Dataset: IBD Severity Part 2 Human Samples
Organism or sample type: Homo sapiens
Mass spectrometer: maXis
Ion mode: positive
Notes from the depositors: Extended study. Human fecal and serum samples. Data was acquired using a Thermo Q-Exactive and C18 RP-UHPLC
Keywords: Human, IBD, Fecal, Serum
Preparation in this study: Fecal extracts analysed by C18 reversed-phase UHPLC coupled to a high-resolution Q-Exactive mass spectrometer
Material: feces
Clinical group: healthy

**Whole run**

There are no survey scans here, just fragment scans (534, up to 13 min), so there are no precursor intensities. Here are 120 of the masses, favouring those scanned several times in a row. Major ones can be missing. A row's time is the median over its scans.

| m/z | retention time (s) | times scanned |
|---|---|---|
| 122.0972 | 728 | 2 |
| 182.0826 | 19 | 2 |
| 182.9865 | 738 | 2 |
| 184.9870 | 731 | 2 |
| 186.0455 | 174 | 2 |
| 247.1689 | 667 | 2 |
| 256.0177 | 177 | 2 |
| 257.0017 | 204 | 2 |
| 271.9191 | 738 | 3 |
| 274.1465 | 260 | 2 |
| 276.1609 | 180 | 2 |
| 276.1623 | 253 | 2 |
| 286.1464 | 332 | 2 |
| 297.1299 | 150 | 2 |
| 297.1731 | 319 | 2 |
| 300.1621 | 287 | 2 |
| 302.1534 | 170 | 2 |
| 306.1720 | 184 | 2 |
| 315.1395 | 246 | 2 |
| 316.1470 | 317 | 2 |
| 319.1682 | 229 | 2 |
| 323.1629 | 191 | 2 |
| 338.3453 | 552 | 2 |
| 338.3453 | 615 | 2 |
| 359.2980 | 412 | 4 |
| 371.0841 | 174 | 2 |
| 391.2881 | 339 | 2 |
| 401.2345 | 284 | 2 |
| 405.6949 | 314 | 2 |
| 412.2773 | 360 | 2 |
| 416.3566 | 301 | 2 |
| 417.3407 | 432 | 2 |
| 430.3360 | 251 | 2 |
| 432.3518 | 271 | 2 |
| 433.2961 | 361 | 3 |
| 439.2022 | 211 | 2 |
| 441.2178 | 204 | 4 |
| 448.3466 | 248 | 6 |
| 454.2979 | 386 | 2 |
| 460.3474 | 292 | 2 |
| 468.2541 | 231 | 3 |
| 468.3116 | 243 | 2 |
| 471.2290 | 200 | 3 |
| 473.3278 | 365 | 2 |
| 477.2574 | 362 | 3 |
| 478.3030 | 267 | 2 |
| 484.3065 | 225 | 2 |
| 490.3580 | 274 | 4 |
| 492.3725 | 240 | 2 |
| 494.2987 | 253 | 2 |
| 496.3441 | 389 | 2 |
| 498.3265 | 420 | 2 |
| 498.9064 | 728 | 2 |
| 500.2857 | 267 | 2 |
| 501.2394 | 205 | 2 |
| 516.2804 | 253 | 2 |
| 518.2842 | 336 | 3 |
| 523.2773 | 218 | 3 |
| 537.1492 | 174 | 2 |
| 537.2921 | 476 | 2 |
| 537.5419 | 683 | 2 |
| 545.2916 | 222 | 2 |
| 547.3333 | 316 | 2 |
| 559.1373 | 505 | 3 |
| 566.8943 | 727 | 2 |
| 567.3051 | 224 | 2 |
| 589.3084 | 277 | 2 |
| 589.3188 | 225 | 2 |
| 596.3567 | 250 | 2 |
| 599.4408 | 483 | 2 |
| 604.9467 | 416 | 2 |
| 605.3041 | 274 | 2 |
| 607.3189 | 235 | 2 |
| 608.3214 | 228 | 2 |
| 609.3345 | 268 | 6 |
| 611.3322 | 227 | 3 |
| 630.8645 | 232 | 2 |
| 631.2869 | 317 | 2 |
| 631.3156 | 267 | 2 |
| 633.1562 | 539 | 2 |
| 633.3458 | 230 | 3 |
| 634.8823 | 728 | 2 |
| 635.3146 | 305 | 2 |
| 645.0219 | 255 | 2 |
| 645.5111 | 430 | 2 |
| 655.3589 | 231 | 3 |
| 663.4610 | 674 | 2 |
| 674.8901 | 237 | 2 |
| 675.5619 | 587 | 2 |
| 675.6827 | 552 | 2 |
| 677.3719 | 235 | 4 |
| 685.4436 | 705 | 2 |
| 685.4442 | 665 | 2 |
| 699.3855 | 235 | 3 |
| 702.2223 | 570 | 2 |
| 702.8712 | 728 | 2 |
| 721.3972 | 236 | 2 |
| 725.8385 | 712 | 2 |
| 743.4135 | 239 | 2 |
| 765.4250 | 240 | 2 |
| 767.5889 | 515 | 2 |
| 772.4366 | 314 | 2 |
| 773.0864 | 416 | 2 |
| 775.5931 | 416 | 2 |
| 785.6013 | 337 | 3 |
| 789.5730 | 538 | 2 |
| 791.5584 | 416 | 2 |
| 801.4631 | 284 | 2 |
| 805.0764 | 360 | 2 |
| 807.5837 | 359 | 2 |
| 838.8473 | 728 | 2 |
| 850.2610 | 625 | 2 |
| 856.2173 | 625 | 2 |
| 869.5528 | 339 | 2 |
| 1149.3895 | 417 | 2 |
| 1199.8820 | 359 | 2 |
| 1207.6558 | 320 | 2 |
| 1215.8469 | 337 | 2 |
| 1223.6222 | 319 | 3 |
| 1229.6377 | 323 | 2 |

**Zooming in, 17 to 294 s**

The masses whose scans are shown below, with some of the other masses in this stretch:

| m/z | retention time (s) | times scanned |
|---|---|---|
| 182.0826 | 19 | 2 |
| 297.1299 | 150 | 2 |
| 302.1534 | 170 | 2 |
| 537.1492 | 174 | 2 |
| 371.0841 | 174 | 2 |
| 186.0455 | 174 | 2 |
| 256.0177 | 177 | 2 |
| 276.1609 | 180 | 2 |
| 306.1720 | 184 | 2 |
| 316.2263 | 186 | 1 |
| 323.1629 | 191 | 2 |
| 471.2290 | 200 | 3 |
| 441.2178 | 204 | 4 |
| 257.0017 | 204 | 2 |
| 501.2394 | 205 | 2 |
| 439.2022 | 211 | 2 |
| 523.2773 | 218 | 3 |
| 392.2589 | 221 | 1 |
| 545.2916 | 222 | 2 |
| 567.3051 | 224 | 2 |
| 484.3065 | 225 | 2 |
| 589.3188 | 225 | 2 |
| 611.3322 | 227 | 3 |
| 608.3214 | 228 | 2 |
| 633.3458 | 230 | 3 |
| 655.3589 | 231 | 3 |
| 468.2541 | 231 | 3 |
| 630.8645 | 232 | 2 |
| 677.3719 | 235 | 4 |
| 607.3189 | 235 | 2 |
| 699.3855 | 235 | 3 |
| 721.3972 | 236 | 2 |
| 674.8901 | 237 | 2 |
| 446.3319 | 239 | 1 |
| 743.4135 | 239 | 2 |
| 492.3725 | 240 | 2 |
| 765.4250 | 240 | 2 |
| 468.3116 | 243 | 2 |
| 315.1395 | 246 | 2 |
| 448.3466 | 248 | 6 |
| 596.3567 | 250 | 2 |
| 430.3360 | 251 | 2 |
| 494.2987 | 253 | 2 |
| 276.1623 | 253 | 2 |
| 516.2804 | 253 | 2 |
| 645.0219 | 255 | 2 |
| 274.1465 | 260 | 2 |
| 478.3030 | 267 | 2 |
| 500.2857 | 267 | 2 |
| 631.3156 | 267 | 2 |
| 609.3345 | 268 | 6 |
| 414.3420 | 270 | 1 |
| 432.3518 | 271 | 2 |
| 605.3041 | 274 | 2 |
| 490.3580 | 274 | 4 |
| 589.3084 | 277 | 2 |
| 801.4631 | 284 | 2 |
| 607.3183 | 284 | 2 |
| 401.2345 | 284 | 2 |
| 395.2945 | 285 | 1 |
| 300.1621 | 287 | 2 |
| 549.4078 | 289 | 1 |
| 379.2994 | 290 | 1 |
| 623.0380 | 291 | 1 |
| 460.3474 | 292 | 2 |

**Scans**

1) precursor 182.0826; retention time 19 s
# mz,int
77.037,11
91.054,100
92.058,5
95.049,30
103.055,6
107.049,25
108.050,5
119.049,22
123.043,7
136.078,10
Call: The ion is C9H12NO3+.
Peak assignments:
  77.037 = C6H5+
  91.054 = C7H7+ (C2H5NO3 lost)
  95.049 = C6H7O+ (C3H5NO2 lost)
  103.055 = C8H7+ (CH5NO3 lost)
  107.049 = C7H7O+ (C2H5NO2 lost)
  119.049 = C8H7O+ (CH5NO2 lost)
  123.043 = C7H7O2+ (C2H5NO lost)

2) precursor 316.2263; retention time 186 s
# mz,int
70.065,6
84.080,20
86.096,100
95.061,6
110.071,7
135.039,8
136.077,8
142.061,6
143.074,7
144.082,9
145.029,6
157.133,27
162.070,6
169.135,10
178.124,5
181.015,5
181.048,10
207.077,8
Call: Best ion formula, uncertain: C15H30N3O4+. This scan alone may not settle the call.
Peak assignments:
  70.065 = C4H8N+
  84.080 = C5H10N+
  86.096 = C5H12N+
  95.061 = C5H7N2+
  110.071 = C5H8N3+
  135.039 = C3H7N2O4+
  136.077 = C8H10NO+
  142.061 = C5H8N3O2+
  145.029 = C9H5O2+
  157.133 = C8H17N2O+
  169.135 = C9H17N2O+

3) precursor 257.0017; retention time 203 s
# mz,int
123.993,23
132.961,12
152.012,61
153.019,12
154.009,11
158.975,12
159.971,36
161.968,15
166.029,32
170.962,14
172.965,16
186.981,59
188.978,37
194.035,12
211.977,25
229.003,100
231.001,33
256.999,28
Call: Likely formula C9H6Cl2N4O ([M+H]+, ion C9H7Cl2N4O+). Likely class: Benzene and substituted derivatives.
Peak assignments:
  123.993 = C6H3ClN+
  132.961 = C5H3Cl2+
  153.019 = C7H6ClN2+
  158.975 = C7H5Cl2+ (C2H2N4O lost)
  159.971 = C6H4Cl2N+ (C3H3N3O lost)
  172.965 = C6H3Cl2N2+ (C3H4N2O lost)
  186.981 = C7H5Cl2N2+ (C2H2N2O lost)
  211.977 = C8H4Cl2N3+ (CH3NO lost)
  229.003 = C8H7Cl2N4+ (CO lost)
  256.999 = precursor
Possible structures for C9H6Cl2N4O [M+H]+ (probability):
  3-amino-6-(2,3-dichlorophenyl)-4H-1,2,4-triazin-5-one, Nc1nnc(-c2cccc(Cl)c2Cl)c(=O)[nH]1 (48%)
  something else (52%)

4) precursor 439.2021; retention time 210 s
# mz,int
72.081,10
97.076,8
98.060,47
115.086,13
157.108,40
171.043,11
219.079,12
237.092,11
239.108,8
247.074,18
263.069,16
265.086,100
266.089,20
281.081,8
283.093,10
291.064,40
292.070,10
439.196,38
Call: Tentatively NC(N)=NCCCCNC(=O)C1c2cc(C=CC(=O)O)ccc2OC1c1ccc(O)cc1 or a related isomer (C23H26N4O5, [M+H]+).
Peak assignments:
  72.081 = C4H10N+
  97.076 = C5H9N2+
  98.060 = C5H8NO+
  115.086 = C5H11N2O+
  157.108 = C6H13N4O+
  171.043 = C11H7O2+
  219.079 = C16H11O+
  237.092 = C16H13O2+
  239.108 = C16H15O2+
  247.074 = C17H11O2+
  263.069 = C17H11O3+
  265.086 = C17H13O3+
  281.081 = C17H13O4+
  283.093 = C17H15O4+
  291.064 = C18H11O4+
  439.196 = precursor
Possible structures for C23H26N4O5 [M+H]+ (probability):
  NC(N)=NCCCCNC(=O)C1c2cc(C=CC(=O)O)ccc2OC1c1ccc(O)cc1 (38%)
  NC(N)=NCCCCNC(=O)C=Cc1ccc2c(c1)C(C(=O)O)C(c1ccc(O)cc1)O2 (7%)
  N=C(N)NCCCCNC(=O)C1C(=Cc2ccc(O)cc2)C(=O)OC1c1ccc(O)cc1 (in silico) (3%)
  something else (52%)

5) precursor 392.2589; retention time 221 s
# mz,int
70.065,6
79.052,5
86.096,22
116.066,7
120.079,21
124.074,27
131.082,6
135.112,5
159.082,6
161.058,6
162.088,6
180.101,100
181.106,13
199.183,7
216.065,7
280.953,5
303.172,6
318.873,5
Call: Best ion formula, uncertain: C21H34N3O4+. This scan alone may not settle the call.
Peak assignments:
  70.065 = C4H8N+
  86.096 = C5H12N+
  120.079 = C8H10N+
  124.074 = C7H10NO+
  131.082 = C5H11N2O2+
  135.112 = C5H15N2O2+
  162.088 = C5H12N3O3+
  180.101 = C10H14NO2+

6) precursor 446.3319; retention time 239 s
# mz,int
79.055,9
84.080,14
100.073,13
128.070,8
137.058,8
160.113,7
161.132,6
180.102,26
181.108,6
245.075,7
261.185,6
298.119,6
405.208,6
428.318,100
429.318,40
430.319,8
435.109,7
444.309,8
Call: Best ion formula, uncertain: C27H44NO4+. This scan alone may not settle the call.
Peak assignments:
  79.055 = C6H7+
  84.080 = C5H10N+
  128.070 = C6H10NO2+
  137.058 = C8H9O2+
  160.113 = C11H14N+
  161.132 = C12H17+
  180.102 = C10H14NO2+
  261.185 = C17H25O2+
  428.318 = C27H42NO3+ (H2O lost)

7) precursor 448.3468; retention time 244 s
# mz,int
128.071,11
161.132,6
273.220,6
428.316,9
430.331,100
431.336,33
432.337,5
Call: The ion is C27H46NO4+.
Peak assignments:
  128.071 = C6H10NO2+
  161.132 = C12H17+
  273.220 = C19H29O+
  430.331 = C27H44NO3+ (H2O lost)

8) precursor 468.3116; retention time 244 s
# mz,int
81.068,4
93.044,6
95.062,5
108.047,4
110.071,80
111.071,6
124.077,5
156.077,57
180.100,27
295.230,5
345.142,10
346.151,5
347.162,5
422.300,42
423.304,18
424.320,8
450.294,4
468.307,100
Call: Likely formula C24H41N3O6 ([M+H]+, ion C24H42N3O6+).
Peak assignments:
  81.068 = C6H9+
  93.044 = C5H5N2+
  95.062 = C5H7N2+
  110.071 = C5H8N3+
  124.077 = C7H10NO+
  156.077 = C6H10N3O2+
  180.100 = C10H14NO2+
  422.300 = C23H40N3O4+ (CH2O2 lost)
  424.320 = C23H42N3O4+ (CO2 lost)
  450.294 = C24H40N3O5+ (H2O lost)
  468.307 = precursor

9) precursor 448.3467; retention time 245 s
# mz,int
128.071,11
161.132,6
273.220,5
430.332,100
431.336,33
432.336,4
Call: The ion is C27H46NO4+.
Peak assignments:
  128.071 = C6H10NO2+
  161.132 = C12H17+
  273.220 = C19H29O+
  430.332 = C27H44NO3+ (H2O lost)

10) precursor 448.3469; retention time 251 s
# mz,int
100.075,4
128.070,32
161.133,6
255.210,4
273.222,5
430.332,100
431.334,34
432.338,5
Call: The ion is C27H46NO4+.
Peak assignments:
  100.075 = C5H10NO+
  128.070 = C6H10NO2+
  161.133 = C12H17+
  255.210 = C19H27+
  273.222 = C19H29O+
  430.332 = C27H44NO3+ (H2O lost)

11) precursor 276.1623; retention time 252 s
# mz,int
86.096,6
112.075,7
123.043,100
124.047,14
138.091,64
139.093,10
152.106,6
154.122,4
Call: Likely formula C16H21NO3 ([M+H]+, ion C16H22NO3+).
Peak assignments:
  86.096 = C5H12N+
  112.075 = C6H10NO+
  123.043 = C7H7O2+
  138.091 = C8H12NO+
  152.106 = C9H14NO+
  154.122 = C9H16NO+
Possible structures for C16H21NO3 [M+H]+ (probability):
  O=C(C=CCCc1ccc(O)c(O)c1)N1CCCCC1 (in silico) (18%)
  something else (82%)

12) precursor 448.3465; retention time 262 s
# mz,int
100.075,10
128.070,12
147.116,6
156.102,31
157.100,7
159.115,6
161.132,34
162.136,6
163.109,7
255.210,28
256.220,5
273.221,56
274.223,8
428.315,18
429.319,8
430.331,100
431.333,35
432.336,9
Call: The ion is C27H46NO4+.
Peak assignments:
  100.075 = C5H10NO+
  128.070 = C6H10NO2+
  147.116 = C11H15+
  156.102 = C8H14NO2+
  157.100 = C12H13+
  159.115 = C12H15+
  161.132 = C12H17+
  255.210 = C19H27+
  273.221 = C19H29O+
  430.331 = C27H44NO3+ (H2O lost)

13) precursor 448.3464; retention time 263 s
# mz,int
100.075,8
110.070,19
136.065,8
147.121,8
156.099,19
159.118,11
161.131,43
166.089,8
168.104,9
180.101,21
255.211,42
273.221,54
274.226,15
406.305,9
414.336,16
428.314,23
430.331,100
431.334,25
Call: The ion is C27H46NO4+.
Peak assignments:
  100.075 = C5H10NO+
  159.118 = C12H15+
  161.131 = C12H17+
  180.101 = C10H14NO2+
  255.211 = C19H27+
  273.221 = C19H29O+
  430.331 = C27H44NO3+ (H2O lost)

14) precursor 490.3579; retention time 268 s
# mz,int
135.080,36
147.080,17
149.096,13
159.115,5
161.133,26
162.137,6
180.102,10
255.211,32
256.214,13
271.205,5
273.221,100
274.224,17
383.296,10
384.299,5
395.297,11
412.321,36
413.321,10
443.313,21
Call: Likely formula C29H47NO5 ([M+H]+, ion C29H48NO5+). This scan alone may not settle the call.
Peak assignments:
  135.080 = C9H11O+
  147.080 = C10H11O+
  149.096 = C10H13O+
  159.115 = C12H15+
  161.133 = C12H17+
  180.102 = C10H14NO2+
  255.211 = C19H27+
  271.205 = C19H27O+
  273.221 = C19H29O+
  383.296 = C26H39O2+
  395.297 = C27H39O2+
  412.321 = C27H42NO2+ (C2H6O3 lost)
  443.313 = C28H43O4+ (CH5NO lost)

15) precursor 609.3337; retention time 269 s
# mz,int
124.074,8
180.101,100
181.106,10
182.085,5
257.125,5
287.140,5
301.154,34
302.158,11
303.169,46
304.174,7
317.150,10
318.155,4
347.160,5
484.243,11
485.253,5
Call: Likely formula C33H44N4O7 ([M+H]+, ion C33H45N4O7+).
Peak assignments:
  124.074 = C7H10NO+
  180.101 = C10H14NO2+
  303.169 = C17H23N2O3+
  485.253 = C28H37O7+
Possible structures for C33H44N4O7 [M+H]+ (probability):
  CCC1=C(C)C(Cc2[nH]c(Cc3[nH]c(CC4NC(=O)C(C)=C4CCO)c(C)c3CCC(=O)O)c(CCC(=O)O)c2C)NC1=O (12%)
  CCC1C(=O)NC(Cc2[nH]c(Cc3[nH]c(C=C4NC(=O)C(C)C4CC)c(C)c3CCC(=O)O)c(CCC(=O)O)c2C)C1=CO (3%)
  something else (85%)

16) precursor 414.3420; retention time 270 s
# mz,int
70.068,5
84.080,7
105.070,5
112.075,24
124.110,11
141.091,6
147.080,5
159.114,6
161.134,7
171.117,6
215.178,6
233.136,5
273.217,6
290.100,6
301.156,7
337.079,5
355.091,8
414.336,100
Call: Best ion formula, uncertain: C27H44NO2+. This scan alone may not settle the call.
Peak assignments:
  84.080 = C5H10N+
  105.070 = C8H9+
  112.075 = C6H10NO+
  124.110 = C8H14N+
  141.091 = C8H13O2+
  147.080 = C10H11O+
  161.134 = C12H17+
  171.117 = C13H15+
  215.178 = C16H23+
  273.217 = C19H29O+
  414.336 = precursor
Possible structures for C27H43NO2 [M+H]+ (probability):
  CC(C)CCCC(C)C1CCC2C3CC(=O)C4=CC(=NO)CCC4(C)C3CCC12C (9%)
  CC(CN1CCCC(=O)C1)C1CCC2C3CC=C4CC(O)CCC4(C)C3CCC12C (9%)
  CC(C)CCCC(C)C1CCC2C3CC(=O)C4=CNC(=O)CCC4(C)C3CCC12C (6%)
  CC(CC1CCN(C)C1=O)C1CCC2C3CC=C4CC(O)CCC4(C)C3CCC12C (4%)
  CC(CN1CCC(=O)CC1)C1CCC2C3CC=C4CC(O)CCC4(C)C3CCC12C (3%)
  something else (69%)

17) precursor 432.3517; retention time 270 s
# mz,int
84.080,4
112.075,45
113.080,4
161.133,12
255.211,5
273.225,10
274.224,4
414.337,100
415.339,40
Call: Tentatively CC1CNC2C(C)C3C(CC4C5CCC6CC(O)CCC6(C)C5CCC43C)OC2(O)C1 or a related isomer (C27H45NO3, [M+H]+).
Peak assignments:
  84.080 = C5H10N+
  112.075 = C6H10NO+
  161.133 = C12H17+
  255.211 = C19H27+
  414.337 = C27H44NO2+ (H2O lost)
Possible structures for C27H45NO3 [M+H]+ (probability):
  CC1CNC2C(C)C3C(CC4C5CCC6CC(O)CCC6(C)C5CCC43C)OC2(O)C1 (35%)
  CC1CNC2(CC1O)OC1CC3C4CCC5CC(O)CCC5(C)C4CCC3(C)C1C2C (6%)
  Peimine, CC1CCC2N(C1)CC1C3CC4C(CC(O)C5CC(O)CCC54C)C3CCC1C2(C)O (3%)
  something else (56%)

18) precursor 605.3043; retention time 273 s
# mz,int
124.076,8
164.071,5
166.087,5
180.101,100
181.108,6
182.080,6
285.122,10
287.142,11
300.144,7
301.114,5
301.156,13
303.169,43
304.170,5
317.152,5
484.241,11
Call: Best ion formula, uncertain: C33H41N4O7+. This scan alone may not settle the call.
Peak assignments:
  124.076 = C7H10NO+
  164.071 = C9H10NO2+
  166.087 = C9H12NO2+
  180.101 = C10H14NO2+
  182.080 = C9H12NO3+
  285.122 = C16H17N2O3+
  287.142 = C21H19O+
  300.144 = C14H22NO6+
  303.169 = C17H23N2O3+
  317.152 = C22H21O2+

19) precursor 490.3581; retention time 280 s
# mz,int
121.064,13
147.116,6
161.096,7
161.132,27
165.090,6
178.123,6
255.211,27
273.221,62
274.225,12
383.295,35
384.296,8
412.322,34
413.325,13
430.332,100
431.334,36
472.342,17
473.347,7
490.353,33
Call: Best ion formula, uncertain: C29H48NO5+. This scan alone may not settle the call.
Peak assignments:
  121.064 = C8H9O+
  147.116 = C11H15+
  161.096 = C11H13O+
  161.132 = C12H17+
  165.090 = C10H13O2+
  178.123 = C11H16NO+
  255.211 = C19H27+
  273.221 = C19H29O+
  383.295 = C26H39O2+
  412.322 = C27H42NO2+ (C2H6O3 lost)
  430.332 = C27H44NO3+ (C2H4O2 lost)
  472.342 = C29H46NO4+ (H2O lost)
  490.353 = precursor

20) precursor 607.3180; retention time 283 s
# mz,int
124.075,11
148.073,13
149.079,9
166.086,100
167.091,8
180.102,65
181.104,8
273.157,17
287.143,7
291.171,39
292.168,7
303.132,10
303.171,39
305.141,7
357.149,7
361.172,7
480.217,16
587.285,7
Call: Best ion formula, uncertain: C33H43N4O7+.
Peak assignments:
  124.075 = C7H10NO+
  166.086 = C9H12NO2+
  180.102 = C10H14NO2+
  287.143 = C21H19O+
  357.149 = C24H21O3+

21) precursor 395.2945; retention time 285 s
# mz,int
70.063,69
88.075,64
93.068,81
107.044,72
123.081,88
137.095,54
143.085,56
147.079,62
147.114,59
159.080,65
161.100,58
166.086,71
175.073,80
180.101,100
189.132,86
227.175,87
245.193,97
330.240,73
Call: Best ion formula, uncertain: C22H39N2O4+. This scan alone may not settle the call.
Peak assignments:
  88.075 = C4H10NO+
  93.068 = C7H9+
  107.044 = C2H7N2O3+
  123.081 = C8H11O+
  137.095 = C9H13O+
  143.085 = C11H11+
  147.079 = C10H11O+
  147.114 = C11H15+
  159.080 = C11H11O+
  166.086 = C9H12NO2+
  175.073 = C11H11O2+
  180.101 = C10H14NO2+
  227.175 = C12H23N2O2+
  330.240 = C21H32NO2+

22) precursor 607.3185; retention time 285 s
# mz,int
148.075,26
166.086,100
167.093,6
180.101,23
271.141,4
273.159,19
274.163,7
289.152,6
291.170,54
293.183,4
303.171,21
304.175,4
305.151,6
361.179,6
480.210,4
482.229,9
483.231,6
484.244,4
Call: Best ion formula, uncertain: C33H43N4O7+.
Peak assignments:
  148.075 = C9H10NO+
  166.086 = C9H12NO2+
  167.093 = C7H11N4O+
  180.101 = C10H14NO2+
  273.159 = C16H21N2O2+
  361.179 = C24H25O3+

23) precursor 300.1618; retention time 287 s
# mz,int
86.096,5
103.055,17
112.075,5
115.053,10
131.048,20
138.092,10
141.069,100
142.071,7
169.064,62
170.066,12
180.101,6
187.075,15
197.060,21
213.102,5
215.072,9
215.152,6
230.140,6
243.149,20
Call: Tentatively O=C(C=CC=CC=Cc1ccc(O)c(O)c1)N1CCCCC1 (C18H21NO3, [M+H]+).
Peak assignments:
  86.096 = C5H12N+
  103.055 = C8H7+
  112.075 = C6H10NO+
  115.053 = C9H7+
  131.048 = C9H7O+
  138.092 = C8H12NO+
  141.069 = C11H9+
  169.064 = C12H9O+
  180.101 = C10H14NO2+
  187.075 = C12H11O2+
  197.060 = C13H9O2+
Possible structures for C18H21NO3 [M+H]+ (probability):
  O=C(C=CC=CC=Cc1ccc(O)c(O)c1)N1CCCCC1 (65%)
  something else (35%)

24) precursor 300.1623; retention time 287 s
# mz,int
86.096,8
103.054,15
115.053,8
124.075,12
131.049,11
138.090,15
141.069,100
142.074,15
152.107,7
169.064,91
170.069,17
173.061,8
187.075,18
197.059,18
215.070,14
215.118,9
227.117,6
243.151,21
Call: Tentatively O=C(C=CC=CC=Cc1ccc(O)c(O)c1)N1CCCCC1 (C18H21NO3, [M+H]+). This scan alone may not settle the call.
Peak assignments:
  86.096 = C5H12N+
  103.054 = C8H7+
  115.053 = C9H7+
  124.075 = C7H10NO+
  131.049 = C9H7O+
  138.090 = C8H12NO+
  141.069 = C11H9+
  152.107 = C9H14NO+
  169.064 = C12H9O+
  187.075 = C12H11O2+
  197.059 = C13H9O2+
  215.070 = C13H11O3+ (C5H11N lost)
Possible structures for C18H21NO3 [M+H]+ (probability):
  O=C(C=CC=CC=Cc1ccc(O)c(O)c1)N1CCCCC1 (62%)
  something else (38%)

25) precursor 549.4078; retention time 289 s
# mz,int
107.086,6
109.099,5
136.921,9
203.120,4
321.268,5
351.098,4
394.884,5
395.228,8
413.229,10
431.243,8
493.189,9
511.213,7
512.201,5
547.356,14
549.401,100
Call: Best ion formula, uncertain: C30H53N4O5+. This scan alone may not settle the call.

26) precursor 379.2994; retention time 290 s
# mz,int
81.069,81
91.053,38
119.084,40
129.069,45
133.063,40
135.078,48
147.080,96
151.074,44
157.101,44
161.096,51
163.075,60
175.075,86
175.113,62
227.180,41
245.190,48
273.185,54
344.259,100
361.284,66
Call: Best ion formula, uncertain: C22H39N2O3+. This scan alone may not settle the call.
Peak assignments:
  81.069 = C6H9+
  91.053 = C7H7+
  119.084 = C9H11+
  129.069 = C10H9+
  133.063 = C9H9O+
  135.078 = C9H11O+
  147.080 = C10H11O+
  151.074 = C9H11O2+
  157.101 = C12H13+
  161.096 = C11H13O+
  163.075 = C10H11O2+
  175.075 = C11H11O2+
  175.113 = C12H15O+
  245.190 = C17H25O+
  344.259 = C22H34NO2+ (H2O + NH3 lost)
  361.284 = C22H37N2O2+ (H2O lost)

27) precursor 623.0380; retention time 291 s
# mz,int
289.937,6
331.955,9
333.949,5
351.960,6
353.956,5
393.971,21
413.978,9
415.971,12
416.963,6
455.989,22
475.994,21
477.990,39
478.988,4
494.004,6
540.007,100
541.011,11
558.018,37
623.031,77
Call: Likely inorganic or metal-containing ion. This scan alone may not settle the call.

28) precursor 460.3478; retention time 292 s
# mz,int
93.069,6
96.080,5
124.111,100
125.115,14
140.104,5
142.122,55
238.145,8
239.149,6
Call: The ion is C28H46NO4+. This scan alone may not settle the call.
Peak assignments:
  93.069 = C7H9+
  96.080 = C6H10N+
  124.111 = C8H14N+
  142.122 = C8H16NO+
  238.145 = C13H20NO3+

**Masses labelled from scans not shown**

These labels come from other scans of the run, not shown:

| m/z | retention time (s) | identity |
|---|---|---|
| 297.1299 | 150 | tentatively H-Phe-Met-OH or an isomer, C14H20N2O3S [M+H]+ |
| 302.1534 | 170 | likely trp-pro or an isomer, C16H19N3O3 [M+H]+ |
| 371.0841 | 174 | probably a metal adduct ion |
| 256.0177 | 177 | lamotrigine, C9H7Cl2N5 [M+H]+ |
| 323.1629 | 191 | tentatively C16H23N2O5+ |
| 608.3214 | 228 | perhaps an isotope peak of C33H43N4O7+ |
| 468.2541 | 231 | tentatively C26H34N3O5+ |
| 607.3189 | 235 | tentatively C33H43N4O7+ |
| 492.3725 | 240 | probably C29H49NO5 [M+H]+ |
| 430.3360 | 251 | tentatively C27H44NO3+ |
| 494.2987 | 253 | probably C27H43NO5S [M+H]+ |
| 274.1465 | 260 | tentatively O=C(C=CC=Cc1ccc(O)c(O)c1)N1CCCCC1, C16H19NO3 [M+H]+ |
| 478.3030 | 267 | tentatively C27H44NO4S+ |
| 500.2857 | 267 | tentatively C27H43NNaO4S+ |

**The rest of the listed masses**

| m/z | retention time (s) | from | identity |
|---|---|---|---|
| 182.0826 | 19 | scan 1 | C9H12NO3+ |
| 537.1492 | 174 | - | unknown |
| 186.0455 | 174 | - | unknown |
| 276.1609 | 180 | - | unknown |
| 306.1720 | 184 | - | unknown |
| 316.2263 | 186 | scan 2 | tentatively C15H30N3O4+ |
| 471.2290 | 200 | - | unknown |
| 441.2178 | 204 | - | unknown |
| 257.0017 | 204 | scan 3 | probably C9H6Cl2N4O [M+H]+ |
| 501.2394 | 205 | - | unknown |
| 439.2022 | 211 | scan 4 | tentatively NC(N)=NCCCCNC(=O)C1c2cc(C=CC(=O)O)ccc2OC1c1ccc(O)cc1 or an isomer, C23H26N4O5 [M+H]+ |
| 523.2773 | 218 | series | probably an ethoxylated polymer, one of a series 44.026 Da apart in neutral mass |
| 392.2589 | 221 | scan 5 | tentatively C21H34N3O4+ |
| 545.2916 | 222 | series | probably an ethoxylated polymer, one of a series 44.026 Da apart in neutral mass |
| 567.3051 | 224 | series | probably an ethoxylated polymer, one of a series 44.026 Da apart in neutral mass |
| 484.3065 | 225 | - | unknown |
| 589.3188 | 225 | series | probably an ethoxylated polymer, one of a series 44.026 Da apart in neutral mass |
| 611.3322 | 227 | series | probably an ethoxylated polymer, one of a series 44.026 Da apart in neutral mass |
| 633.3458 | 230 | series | probably an ethoxylated polymer, one of a series 44.026 Da apart in neutral mass |
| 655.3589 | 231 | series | probably an ethoxylated polymer, one of a series 44.026 Da apart in neutral mass |
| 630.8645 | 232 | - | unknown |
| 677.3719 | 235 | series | probably an ethoxylated polymer, one of a series 44.026 Da apart in neutral mass |
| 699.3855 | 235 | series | probably an ethoxylated polymer, one of a series 44.026 Da apart in neutral mass |
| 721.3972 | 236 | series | probably an ethoxylated polymer, one of a series 44.026 Da apart in neutral mass |
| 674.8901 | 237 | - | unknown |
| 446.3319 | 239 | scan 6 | tentatively C27H44NO4+ |
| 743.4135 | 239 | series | probably an ethoxylated polymer, one of a series 44.026 Da apart in neutral mass |
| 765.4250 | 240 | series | probably an ethoxylated polymer, one of a series 44.026 Da apart in neutral mass |
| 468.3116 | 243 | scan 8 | probably C24H41N3O6 [M+H]+ |
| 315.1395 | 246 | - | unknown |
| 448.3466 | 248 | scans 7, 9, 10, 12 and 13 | C27H46NO4+ |
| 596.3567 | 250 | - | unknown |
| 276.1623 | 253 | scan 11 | probably C16H21NO3 [M+H]+ |
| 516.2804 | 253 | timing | probably [M+Na]+ of the molecule that gives 494.2987 (C27H43NO5S) |
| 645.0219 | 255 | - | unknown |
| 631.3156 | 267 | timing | probably [M+Na]+ of the molecule that gives 609.3345 (C33H44N4O7) |
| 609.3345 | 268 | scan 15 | probably C33H44N4O7 [M+H]+ |
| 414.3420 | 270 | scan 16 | tentatively C27H44NO2+ |
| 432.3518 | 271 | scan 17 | tentatively CC1CNC2C(C)C3C(CC4C5CCC6CC(O)CCC6(C)C5CCC43C)OC2(O)C1 or an isomer, C27H45NO3 [M+H]+ |
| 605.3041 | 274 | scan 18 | tentatively C33H41N4O7+ |
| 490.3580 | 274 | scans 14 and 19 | probably C29H47NO5 [M+H]+ |
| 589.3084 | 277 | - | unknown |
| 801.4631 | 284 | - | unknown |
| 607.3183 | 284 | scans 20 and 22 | tentatively C33H43N4O7+ |
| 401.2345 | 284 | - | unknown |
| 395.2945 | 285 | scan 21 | tentatively C22H39N2O4+ |
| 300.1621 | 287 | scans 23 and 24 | tentatively O=C(C=CC=CC=Cc1ccc(O)c(O)c1)N1CCCCC1, C18H21NO3 [M+H]+ |
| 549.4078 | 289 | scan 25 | tentatively C30H53N4O5+ |
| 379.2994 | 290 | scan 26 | tentatively C22H39N2O3+ |
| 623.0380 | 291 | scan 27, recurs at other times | probably an inorganic or metal-containing ion (perhaps background, or a peak's tail) |
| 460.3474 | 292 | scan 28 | probably C28H46NO4+ |

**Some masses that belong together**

- At 253 s, 2 masses probably come from one molecule, C27H43NO5S: 494.2987 [M+H]+ and 516.2804 [M+Na]+.
- At 268 s, 2 masses probably come from one molecule, C33H44N4O7: 609.3345 [M+H]+ and 631.3156 [M+Na]+.